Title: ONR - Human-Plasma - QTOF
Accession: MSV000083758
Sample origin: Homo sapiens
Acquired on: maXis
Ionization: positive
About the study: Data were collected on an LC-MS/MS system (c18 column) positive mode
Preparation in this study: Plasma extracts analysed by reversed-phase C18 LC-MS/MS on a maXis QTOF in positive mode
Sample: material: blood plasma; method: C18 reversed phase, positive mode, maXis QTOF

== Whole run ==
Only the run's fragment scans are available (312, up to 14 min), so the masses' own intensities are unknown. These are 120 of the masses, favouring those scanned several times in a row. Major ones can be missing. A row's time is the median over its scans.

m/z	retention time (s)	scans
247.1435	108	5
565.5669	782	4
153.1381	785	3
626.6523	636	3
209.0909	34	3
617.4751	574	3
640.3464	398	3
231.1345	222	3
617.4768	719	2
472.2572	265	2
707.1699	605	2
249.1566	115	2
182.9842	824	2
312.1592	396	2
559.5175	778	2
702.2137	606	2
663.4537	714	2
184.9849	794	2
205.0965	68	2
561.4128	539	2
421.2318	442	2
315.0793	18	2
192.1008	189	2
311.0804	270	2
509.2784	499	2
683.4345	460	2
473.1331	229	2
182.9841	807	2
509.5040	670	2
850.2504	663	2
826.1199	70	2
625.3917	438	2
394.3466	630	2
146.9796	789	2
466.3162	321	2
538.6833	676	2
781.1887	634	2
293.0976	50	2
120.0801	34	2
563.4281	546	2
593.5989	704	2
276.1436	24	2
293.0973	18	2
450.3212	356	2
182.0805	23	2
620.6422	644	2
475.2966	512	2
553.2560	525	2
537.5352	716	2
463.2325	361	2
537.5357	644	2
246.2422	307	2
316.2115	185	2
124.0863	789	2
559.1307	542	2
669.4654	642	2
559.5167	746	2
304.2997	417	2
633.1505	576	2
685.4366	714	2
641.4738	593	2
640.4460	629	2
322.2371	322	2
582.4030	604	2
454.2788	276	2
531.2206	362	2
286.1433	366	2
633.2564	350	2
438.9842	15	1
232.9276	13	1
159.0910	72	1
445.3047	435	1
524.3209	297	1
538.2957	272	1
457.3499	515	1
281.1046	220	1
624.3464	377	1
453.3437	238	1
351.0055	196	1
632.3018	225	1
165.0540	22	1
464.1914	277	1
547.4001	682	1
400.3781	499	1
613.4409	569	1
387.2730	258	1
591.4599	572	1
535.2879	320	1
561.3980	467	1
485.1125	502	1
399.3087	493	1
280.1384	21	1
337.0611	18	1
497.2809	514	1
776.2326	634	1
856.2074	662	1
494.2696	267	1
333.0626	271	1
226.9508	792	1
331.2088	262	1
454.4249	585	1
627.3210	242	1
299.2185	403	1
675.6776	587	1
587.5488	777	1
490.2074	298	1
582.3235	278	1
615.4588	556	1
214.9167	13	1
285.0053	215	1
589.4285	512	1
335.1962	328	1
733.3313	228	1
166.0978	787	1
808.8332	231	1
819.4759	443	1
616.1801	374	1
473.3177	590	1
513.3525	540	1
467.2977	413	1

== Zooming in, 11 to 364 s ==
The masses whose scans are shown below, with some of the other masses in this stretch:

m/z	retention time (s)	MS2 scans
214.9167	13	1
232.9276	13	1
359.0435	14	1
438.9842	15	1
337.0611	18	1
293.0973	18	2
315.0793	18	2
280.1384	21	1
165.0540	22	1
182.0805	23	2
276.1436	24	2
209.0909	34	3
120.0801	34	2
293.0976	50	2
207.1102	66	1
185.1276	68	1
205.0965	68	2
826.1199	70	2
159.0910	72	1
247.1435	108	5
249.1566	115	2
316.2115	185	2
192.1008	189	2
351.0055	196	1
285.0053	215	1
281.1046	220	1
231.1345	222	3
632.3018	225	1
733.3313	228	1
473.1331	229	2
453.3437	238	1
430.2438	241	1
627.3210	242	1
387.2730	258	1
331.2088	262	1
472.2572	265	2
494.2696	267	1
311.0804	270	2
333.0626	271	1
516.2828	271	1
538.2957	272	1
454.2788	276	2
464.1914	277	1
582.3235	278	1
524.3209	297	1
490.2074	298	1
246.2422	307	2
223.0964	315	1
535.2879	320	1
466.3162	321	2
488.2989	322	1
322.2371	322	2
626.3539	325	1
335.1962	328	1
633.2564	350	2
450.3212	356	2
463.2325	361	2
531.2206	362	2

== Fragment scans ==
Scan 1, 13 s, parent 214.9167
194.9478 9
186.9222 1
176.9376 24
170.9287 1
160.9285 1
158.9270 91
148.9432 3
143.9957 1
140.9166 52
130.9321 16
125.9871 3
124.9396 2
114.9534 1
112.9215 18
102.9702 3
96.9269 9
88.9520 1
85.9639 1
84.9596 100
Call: Reads as inorganic or metal-containing ion.

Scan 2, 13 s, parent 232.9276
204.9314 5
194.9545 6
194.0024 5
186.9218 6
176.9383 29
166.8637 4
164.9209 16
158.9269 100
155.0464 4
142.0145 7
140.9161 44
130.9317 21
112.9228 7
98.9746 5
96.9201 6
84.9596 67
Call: Reads as inorganic or metal-containing ion.

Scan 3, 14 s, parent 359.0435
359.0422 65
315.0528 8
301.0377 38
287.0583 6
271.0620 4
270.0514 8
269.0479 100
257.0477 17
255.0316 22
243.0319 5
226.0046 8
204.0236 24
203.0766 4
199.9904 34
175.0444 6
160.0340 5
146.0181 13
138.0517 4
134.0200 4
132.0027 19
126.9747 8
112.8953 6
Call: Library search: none. Ranked ion formulas (unconfirmed): C15H11N4O5S+, score 0.37.

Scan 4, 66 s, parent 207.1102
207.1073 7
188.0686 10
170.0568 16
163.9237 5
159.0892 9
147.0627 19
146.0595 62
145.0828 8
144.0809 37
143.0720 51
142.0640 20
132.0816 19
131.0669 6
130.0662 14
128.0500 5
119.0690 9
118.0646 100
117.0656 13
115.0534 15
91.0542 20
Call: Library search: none. No formula scored well. Fragments with one fitting formula: 115.0534 C9H7+.

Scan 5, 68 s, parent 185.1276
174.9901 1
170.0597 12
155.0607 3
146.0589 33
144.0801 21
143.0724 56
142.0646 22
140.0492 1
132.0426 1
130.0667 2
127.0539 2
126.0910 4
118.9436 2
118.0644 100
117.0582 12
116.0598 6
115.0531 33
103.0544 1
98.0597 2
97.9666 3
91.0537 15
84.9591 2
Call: Best ion formula, uncertain: C9H17N2O2+. Much of the strong signal is not assigned to this ion.

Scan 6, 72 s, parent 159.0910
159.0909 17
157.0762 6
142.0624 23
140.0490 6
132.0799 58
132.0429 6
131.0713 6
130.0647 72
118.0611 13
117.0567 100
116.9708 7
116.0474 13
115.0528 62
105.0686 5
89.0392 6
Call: C10H11N2+; most likely C10H10N2 as [M+H]+. No structure assigned.
Assigned peaks: 159.0909 precursor | 132.0799 C9H10N+ loss of HCN | 130.0647 C9H8N+ loss of CH3N | 117.0567 C8H7N+• | 115.0528 C9H7+ loss of CH4N2 | 105.0686 C8H9+ loss of C2H2N2
Structure candidates for C10H10N2 [M+H]+, most likely first: 0.14 1,2,3,4-tetrahydropyrrolo[2,3-b]indole, c1ccc2c3c([nH]c2c1)NCC3 | 0.86 other

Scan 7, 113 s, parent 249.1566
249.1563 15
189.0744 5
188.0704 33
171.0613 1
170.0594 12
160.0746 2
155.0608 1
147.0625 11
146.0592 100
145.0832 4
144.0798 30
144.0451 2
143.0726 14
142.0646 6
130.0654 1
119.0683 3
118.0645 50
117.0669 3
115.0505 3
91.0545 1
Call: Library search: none. No formula scored well.

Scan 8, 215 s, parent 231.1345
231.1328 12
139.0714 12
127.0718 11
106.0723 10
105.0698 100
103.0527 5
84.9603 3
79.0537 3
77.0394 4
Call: Tentatively 2-N-[(2-methylphenyl)methyl]-1,3,5-triazine-2,4,6-triamine, Cc1ccccc1CNc1nc(N)nc(N)n1 (C11H14N6, [M+H]+). Likely class: Benzene and substituted derivatives.
Structure candidates for C11H14N6 [M+H]+, most likely first: 0.50 2-N-[(2-methylphenyl)methyl]-1,3,5-triazine-2,4,6-triamine, Cc1ccccc1CNc1nc(N)nc(N)n1 | 0.04 2-N-[(4-methylphenyl)methyl]-1,3,5-triazine-2,4,6-triamine, Cc1ccc(CNc2nc(N)nc(N)n2)cc1 | 0.46 other

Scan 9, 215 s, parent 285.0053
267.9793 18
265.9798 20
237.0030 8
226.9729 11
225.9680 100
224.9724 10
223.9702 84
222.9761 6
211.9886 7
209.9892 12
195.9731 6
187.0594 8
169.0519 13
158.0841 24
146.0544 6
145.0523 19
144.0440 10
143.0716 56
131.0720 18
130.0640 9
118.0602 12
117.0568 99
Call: Reads as metal adduct ion.

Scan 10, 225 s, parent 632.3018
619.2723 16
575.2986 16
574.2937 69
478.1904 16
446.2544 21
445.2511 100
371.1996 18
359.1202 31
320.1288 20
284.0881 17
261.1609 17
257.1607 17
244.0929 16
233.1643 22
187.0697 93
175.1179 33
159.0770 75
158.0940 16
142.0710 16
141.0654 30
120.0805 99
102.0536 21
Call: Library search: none. No formula scored well. Fragments with one fitting formula: 141.0654 C6H9N2O2+, 120.0805 C8H10N+, 102.0536 C4H8NO2+. Possible markers: 120.0805 (phenylalanine immonium).

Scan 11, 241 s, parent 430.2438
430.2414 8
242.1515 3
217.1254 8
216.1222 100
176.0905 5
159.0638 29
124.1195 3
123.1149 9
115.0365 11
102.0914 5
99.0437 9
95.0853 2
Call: [M+H]+ of C21H35NO8, probably COC(=O)CCC(=O)OCCN1C(C)(C)CC(OC(=O)CCC(=O)OC)CC1(C)C. Likely class: Carboxylic acids and derivatives.
Assigned peaks: 430.2414 precursor | 216.1222 C10H18NO4+ | 176.0905 C7H14NO4+ | 159.0638 C7H11O4+ | 102.0914 C5H12NO+ | 99.0437 C5H7O2+
Structure candidates for C21H35NO8 [M+H]+, most likely first: 0.78 COC(=O)CCC(=O)OCCN1C(C)(C)CC(OC(=O)CCC(=O)OC)CC1(C)C | 0.22 other

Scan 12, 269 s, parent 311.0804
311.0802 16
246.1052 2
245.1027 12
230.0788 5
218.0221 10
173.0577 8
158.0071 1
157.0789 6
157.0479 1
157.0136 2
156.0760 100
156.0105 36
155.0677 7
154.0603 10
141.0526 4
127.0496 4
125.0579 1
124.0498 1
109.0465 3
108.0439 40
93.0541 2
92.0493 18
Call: [M+H]+ of C12H14N4O4S, probably Sulfadimethoxine, COc1cc(NS(=O)(=O)c2ccc(N)cc2)nc(OC)n1. Likely class: Benzene and substituted derivatives.
Assigned peaks: 311.0802 precursor | 245.1027 C12H13N4O2+ loss of H2O2S | 218.0221 C6H8N3O4S+ loss of C6H7N | 156.0760 C6H10N3O2+ | 156.0105 C6H6NO2S+ | 154.0603 C6H8N3O2+ | 127.0496 C5H7N2O2+ | 108.0439 C6H6NO+ | 92.0493 C6H6N+
Structure candidates for C12H14N4O4S [M+H]+, most likely first: 0.79 Sulfadimethoxine, COc1cc(NS(=O)(=O)c2ccc(N)cc2)nc(OC)n1 | 0.09 sulphamoprine, COc1cc(OC)nc(NS(=O)(=O)c2ccc(N)cc2)n1 | 0.05 Sulfadoxine, COc1ncnc(NS(=O)(=O)c2ccc(N)cc2)c1OC | 0.07 other

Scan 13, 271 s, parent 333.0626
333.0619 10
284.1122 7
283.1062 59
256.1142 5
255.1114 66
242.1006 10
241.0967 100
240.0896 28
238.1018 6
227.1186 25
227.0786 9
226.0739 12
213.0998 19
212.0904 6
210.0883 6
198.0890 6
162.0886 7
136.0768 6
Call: Comes out with scan 12, and the two masses fit one molecule, C12H14N4O4S, as [M+H]+ there and [M+Na]+ here. That would make the ion C12H14N4NaO4S+.

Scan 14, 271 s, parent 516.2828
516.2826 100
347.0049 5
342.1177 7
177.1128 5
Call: Best ion formula, uncertain: C22H46NO10S+. A better scan would help confirm this.

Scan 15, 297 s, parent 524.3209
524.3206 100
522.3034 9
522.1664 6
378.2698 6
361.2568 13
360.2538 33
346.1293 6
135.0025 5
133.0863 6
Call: The ion is C28H46NO8+. A better scan would help confirm this.

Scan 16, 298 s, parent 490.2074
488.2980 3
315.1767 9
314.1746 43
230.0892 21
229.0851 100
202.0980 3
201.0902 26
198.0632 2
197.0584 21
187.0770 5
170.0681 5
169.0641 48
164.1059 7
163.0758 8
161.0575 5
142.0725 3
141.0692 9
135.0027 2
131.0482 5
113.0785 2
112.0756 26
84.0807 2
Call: C25H32NO9+; most likely C25H31NO9 as [M+H]+. No structure assigned. Likely class: Organooxygen compounds.
Assigned peaks: 314.1746 C19H24NO3+ | 229.0851 C14H13O3+ | 201.0902 C13H13O2+ | 197.0584 C13H9O2+ | 169.0641 C12H9O+ | 164.1059 C10H14NO+ | 141.0692 C11H9+ | 131.0482 C9H7O+ | 112.0756 C6H10NO+
Structure candidates for C25H31NO9 [M+H]+, most likely first: 0.15 COc1cc(C=CC=CC=CC(=O)N2CCCCC2)ccc1OC1OC(C(=O)O)C(O)C(O)C1O (in silico) | 0.85 other

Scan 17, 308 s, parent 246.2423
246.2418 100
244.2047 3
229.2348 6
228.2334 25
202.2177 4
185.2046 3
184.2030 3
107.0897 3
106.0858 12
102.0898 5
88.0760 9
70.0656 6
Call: The ion is C14H32NO2+. A better scan would help confirm this.

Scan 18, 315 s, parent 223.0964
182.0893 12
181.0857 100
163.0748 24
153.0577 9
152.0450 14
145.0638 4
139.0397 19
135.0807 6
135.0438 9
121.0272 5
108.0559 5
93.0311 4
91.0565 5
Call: The ion is C12H15O4+. Likely class: Fatty Acyls.
Assigned peaks: 181.0857 C10H13O3+ loss of C2H2O | 163.0748 C10H11O2+ loss of C2H4O2 | 145.0638 C10H9O+ loss of C2H6O3 | 135.0807 C9H11O+ loss of C3H4O3 | 135.0438 C8H7O2+ loss of C4H8O2 | 121.0272 C7H5O2+

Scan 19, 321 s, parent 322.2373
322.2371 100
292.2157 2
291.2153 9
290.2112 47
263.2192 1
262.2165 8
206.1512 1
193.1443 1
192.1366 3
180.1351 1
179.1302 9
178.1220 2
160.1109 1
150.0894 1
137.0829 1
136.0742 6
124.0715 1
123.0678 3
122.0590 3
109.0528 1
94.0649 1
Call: [M+H]+ of C19H31NO3; a weak lead is methyl 12-(5-hydroxy-6-methyl-2-pyridinyl)dodecanoate, COC(=O)CCCCCCCCCCCc1ccc(O)c(C)n1 or something close to it.
Assigned peaks: 322.2371 precursor | 290.2112 C18H28NO2+ loss of CH4O | 262.2165 C17H28NO+ loss of C2H4O2 | 192.1366 C12H18NO+ | 179.1302 C11H17NO+• | 136.0742 C8H10NO+ | 122.0590 C7H8NO+
Structure candidates for C19H31NO3 [M+H]+, most likely first: 0.27 methyl 12-(5-hydroxy-6-methyl-2-pyridinyl)dodecanoate, COC(=O)CCCCCCCCCCCc1ccc(O)c(C)n1 | 0.73 other

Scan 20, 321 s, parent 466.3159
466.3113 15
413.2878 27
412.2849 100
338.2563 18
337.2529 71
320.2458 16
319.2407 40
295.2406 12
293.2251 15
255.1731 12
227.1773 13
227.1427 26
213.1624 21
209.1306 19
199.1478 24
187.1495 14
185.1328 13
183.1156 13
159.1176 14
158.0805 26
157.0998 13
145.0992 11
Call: Level 2: glycocholic acid | C26H43NO6 | [M+H]+ | CC(CCC(O)=NCC(=O)O)C1CCC2C3C(O)CC4CC(O)CCC4(C)C3CC(O)C12C. Compound class: Lipids and lipid-like molecules > Steroids and steroid derivatives.
Assigned peaks: 466.3113 precursor | 412.2849 C26H38NO3+ loss of 3 H2O | 319.2407 C24H31+ | 227.1773 C17H23+ | 227.1427 C16H19O+ | 213.1624 C16H21+ | 209.1306 C16H17+ | 199.1478 C15H19+ | 183.1156 C14H15+ | 158.0805 C7H12NO3+ | 157.0998 C12H13+

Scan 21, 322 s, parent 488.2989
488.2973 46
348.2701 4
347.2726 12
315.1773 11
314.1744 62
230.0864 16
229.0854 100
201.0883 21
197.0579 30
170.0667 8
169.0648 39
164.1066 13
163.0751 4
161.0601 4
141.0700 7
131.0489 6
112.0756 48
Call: Comes out with scan 20, and together they fit one molecule, C26H43NO6, as [M+H]+ there and [M+Na]+ here. [M+Na]+ of C26H43NO6; a weak lead is glycocholic acid, CC(CCC(=O)NCC(=O)O)C1CCC2C3C(O)CC4CC(O)CCC4(C)C3CC(O)C12C or something close to it. Likely class: Steroids and steroid derivatives.
Assigned peaks: 488.2973 precursor | 229.0854 C14H13O3+ | 201.0883 C11H14NaO2+ | 197.0579 C13H9O2+ | 169.0648 C12H9O+ | 164.1066 C10H14NO+ | 141.0700 C11H9+ | 131.0489 C9H7O+ | 112.0756 C6H10NO+
Structure candidates for C26H43NO6 [M+Na]+, most likely first: 0.08 glycohyocholic acid, CC(CCC(=O)NCC(=O)O)C1CCC2C3C(O)C(O)C4CC(O)CCC4(C)C3CCC12C | 0.08 glycocholic acid, CC(CCC(=O)NCC(=O)O)C1CCC2C3C(O)CC4CC(O)CCC4(C)C3CC(O)C12C | 0.84 other

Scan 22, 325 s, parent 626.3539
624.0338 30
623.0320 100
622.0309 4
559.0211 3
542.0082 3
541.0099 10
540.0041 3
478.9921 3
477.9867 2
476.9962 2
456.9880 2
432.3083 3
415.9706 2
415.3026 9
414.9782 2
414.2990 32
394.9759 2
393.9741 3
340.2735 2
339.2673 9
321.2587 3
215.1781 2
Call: C32H52NO11+; most likely C32H51NO11 as [M+H]+. No structure assigned. Much of the strong signal is not assigned to this ion.

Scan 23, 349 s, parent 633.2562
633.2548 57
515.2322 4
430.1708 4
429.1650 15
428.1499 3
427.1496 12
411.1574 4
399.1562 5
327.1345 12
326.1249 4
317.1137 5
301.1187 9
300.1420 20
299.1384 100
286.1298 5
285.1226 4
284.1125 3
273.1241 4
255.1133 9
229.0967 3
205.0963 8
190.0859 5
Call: Best ion formula, uncertain: C33H37N4O9+.
Assigned peaks: 633.2548 precursor | 429.1650 C22H25N2O7+ | 411.1574 C27H23O4+ | 399.1562 C26H23O4+ | 299.1384 C17H19N2O3+ | 285.1226 C16H17N2O3+ | 205.0963 C11H13N2O2+ | 190.0859 C11H12NO2+

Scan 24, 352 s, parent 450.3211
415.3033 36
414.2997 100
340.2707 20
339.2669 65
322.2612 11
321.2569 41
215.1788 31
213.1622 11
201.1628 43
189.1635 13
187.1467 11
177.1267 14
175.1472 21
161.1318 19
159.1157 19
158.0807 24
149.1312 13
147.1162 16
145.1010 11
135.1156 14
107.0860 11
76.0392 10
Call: [M+H]+ of C26H43NO5, probably Glycoursodeoxycholic acid, CC(CCC(=O)NCC(=O)O)C1CCC2C3C(O)CC4CC(O)CCC4(C)C3CCC12C. Likely class: Steroids and steroid derivatives.
Assigned peaks: 414.2997 C26H40NO3+ loss of 2 H2O | 339.2669 C24H35O+ | 321.2569 C24H33+ | 215.1788 C16H23+ | 213.1622 C16H21+ | 201.1628 C15H21+ | 189.1635 C14H21+ | 187.1467 C14H19+ | 177.1267 C12H17O+ | 175.1472 C13H19+ | 161.1318 C12H17+ | 159.1157 C12H15+ | 158.0807 C7H12NO3+ | 149.1312 C11H17+ | 147.1162 C11H15+ | 145.1010 C11H13+ | 135.1156 C10H15+ | 107.0860 C8H11+ | 76.0392 C2H6NO2+
Structure candidates for C26H43NO5 [M+H]+, most likely first: 0.84 Glycoursodeoxycholic acid, CC(CCC(=O)NCC(=O)O)C1CCC2C3C(O)CC4CC(O)CCC4(C)C3CCC12C | 0.03 glycodeoxycholic acid, CC(CCC(=O)NCC(=O)O)C1CCC2C3CCC4CC(O)CCC4(C)C3CC(O)C12C | 0.13 other

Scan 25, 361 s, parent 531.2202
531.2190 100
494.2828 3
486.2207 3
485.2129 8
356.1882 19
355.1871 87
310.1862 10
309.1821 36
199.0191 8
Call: C26H36NaO10+; most likely C26H36O10 as [M+Na]+. No structure assigned.
Assigned peaks: 531.2190 precursor | 485.2129 C25H34NaO8+ loss of CH2O2 | 355.1871 C20H28NaO4+

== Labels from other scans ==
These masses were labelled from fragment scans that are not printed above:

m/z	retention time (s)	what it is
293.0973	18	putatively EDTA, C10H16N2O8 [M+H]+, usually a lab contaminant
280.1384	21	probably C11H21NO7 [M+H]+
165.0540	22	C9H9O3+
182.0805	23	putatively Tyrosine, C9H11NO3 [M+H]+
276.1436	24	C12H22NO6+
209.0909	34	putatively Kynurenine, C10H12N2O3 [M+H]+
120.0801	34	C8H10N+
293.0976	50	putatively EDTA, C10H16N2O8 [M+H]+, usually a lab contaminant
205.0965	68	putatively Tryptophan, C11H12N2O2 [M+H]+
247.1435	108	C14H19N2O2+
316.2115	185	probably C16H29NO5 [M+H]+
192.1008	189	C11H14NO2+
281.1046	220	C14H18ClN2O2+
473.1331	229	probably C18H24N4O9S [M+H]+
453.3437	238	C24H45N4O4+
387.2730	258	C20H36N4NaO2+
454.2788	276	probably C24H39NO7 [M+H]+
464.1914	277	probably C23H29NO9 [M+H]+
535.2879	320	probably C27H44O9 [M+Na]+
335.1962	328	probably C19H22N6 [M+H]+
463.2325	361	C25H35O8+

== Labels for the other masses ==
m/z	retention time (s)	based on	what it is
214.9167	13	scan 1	probably an inorganic or metal-containing ion
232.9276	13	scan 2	probably an inorganic or metal-containing ion
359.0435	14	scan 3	not assigned
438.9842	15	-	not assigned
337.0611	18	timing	probably [M+2Na-H]+ of the molecule that gives 293.0973 (putatively EDTA), usually a lab contaminant
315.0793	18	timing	probably [M+Na]+ of the molecule that gives 293.0973 (putatively EDTA), usually a lab contaminant
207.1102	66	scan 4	not assigned
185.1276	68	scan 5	tentatively C9H17N2O2+ (the spectrum may be mixed)
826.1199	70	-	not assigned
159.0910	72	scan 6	probably C10H10N2 [M+H]+
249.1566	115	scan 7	not assigned
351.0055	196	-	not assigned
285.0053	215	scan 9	probably a metal adduct ion
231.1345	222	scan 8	tentatively 2-N-[(2-methylphenyl)methyl]-1,3,5-triazine-2,4,6-triamine, C11H14N6 [M+H]+
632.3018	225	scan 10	not assigned
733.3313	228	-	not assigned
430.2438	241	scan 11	likely COC(=O)CCC(=O)OCCN1C(C)(C)CC(OC(=O)CCC(=O)OC)CC1(C)C, C21H35NO8 [M+H]+, usually a lab contaminant
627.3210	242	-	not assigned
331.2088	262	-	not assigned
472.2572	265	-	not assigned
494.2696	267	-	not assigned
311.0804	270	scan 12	likely Sulfadimethoxine, C12H14N4O4S [M+H]+, often an added standard
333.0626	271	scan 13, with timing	probably [M+Na]+ of the molecule that gives 311.0804 (likely Sulfadimethoxine), often an added standard
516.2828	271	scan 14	tentatively C22H46NO10S+
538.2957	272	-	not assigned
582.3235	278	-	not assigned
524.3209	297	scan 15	probably C28H46NO8+
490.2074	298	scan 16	probably C25H31NO9 [M+H]+
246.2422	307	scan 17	probably C14H32NO2+
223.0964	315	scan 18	C12H15O4+
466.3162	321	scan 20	putatively glycocholic acid, C26H43NO6 [M+H]+
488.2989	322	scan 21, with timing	probably [M+Na]+ of the molecule that gives 466.3162 (putatively glycocholic acid)
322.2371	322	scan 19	tentatively methyl 12-(5-hydroxy-6-methyl-2-pyridinyl)dodecanoate or an isomer, C19H31NO3 [M+H]+
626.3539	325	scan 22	probably C32H51NO11 [M+H]+ (the spectrum may be mixed)
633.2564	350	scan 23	tentatively C33H37N4O9+
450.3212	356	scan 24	likely Glycoursodeoxycholic acid, C26H43NO5 [M+H]+
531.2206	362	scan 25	probably C26H36O10 [M+Na]+

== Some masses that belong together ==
- At 18 s, 3 masses probably come from one molecule, putatively EDTA (C10H16N2O8), usually a lab contaminant: 293.0973 [M+H]+, 315.0793 [M+Na]+ and 337.0611 [M+2Na-H]+.
- At 270 s, 2 masses probably come from one molecule, likely Sulfadimethoxine (C12H14N4O4S), often an added standard: 311.0804 [M+H]+ and 333.0626 [M+Na]+.
- At 321 s, 2 masses probably come from one molecule, putatively glycocholic acid (C26H43NO6): 466.3162 [M+H]+ and 488.2989 [M+Na]+.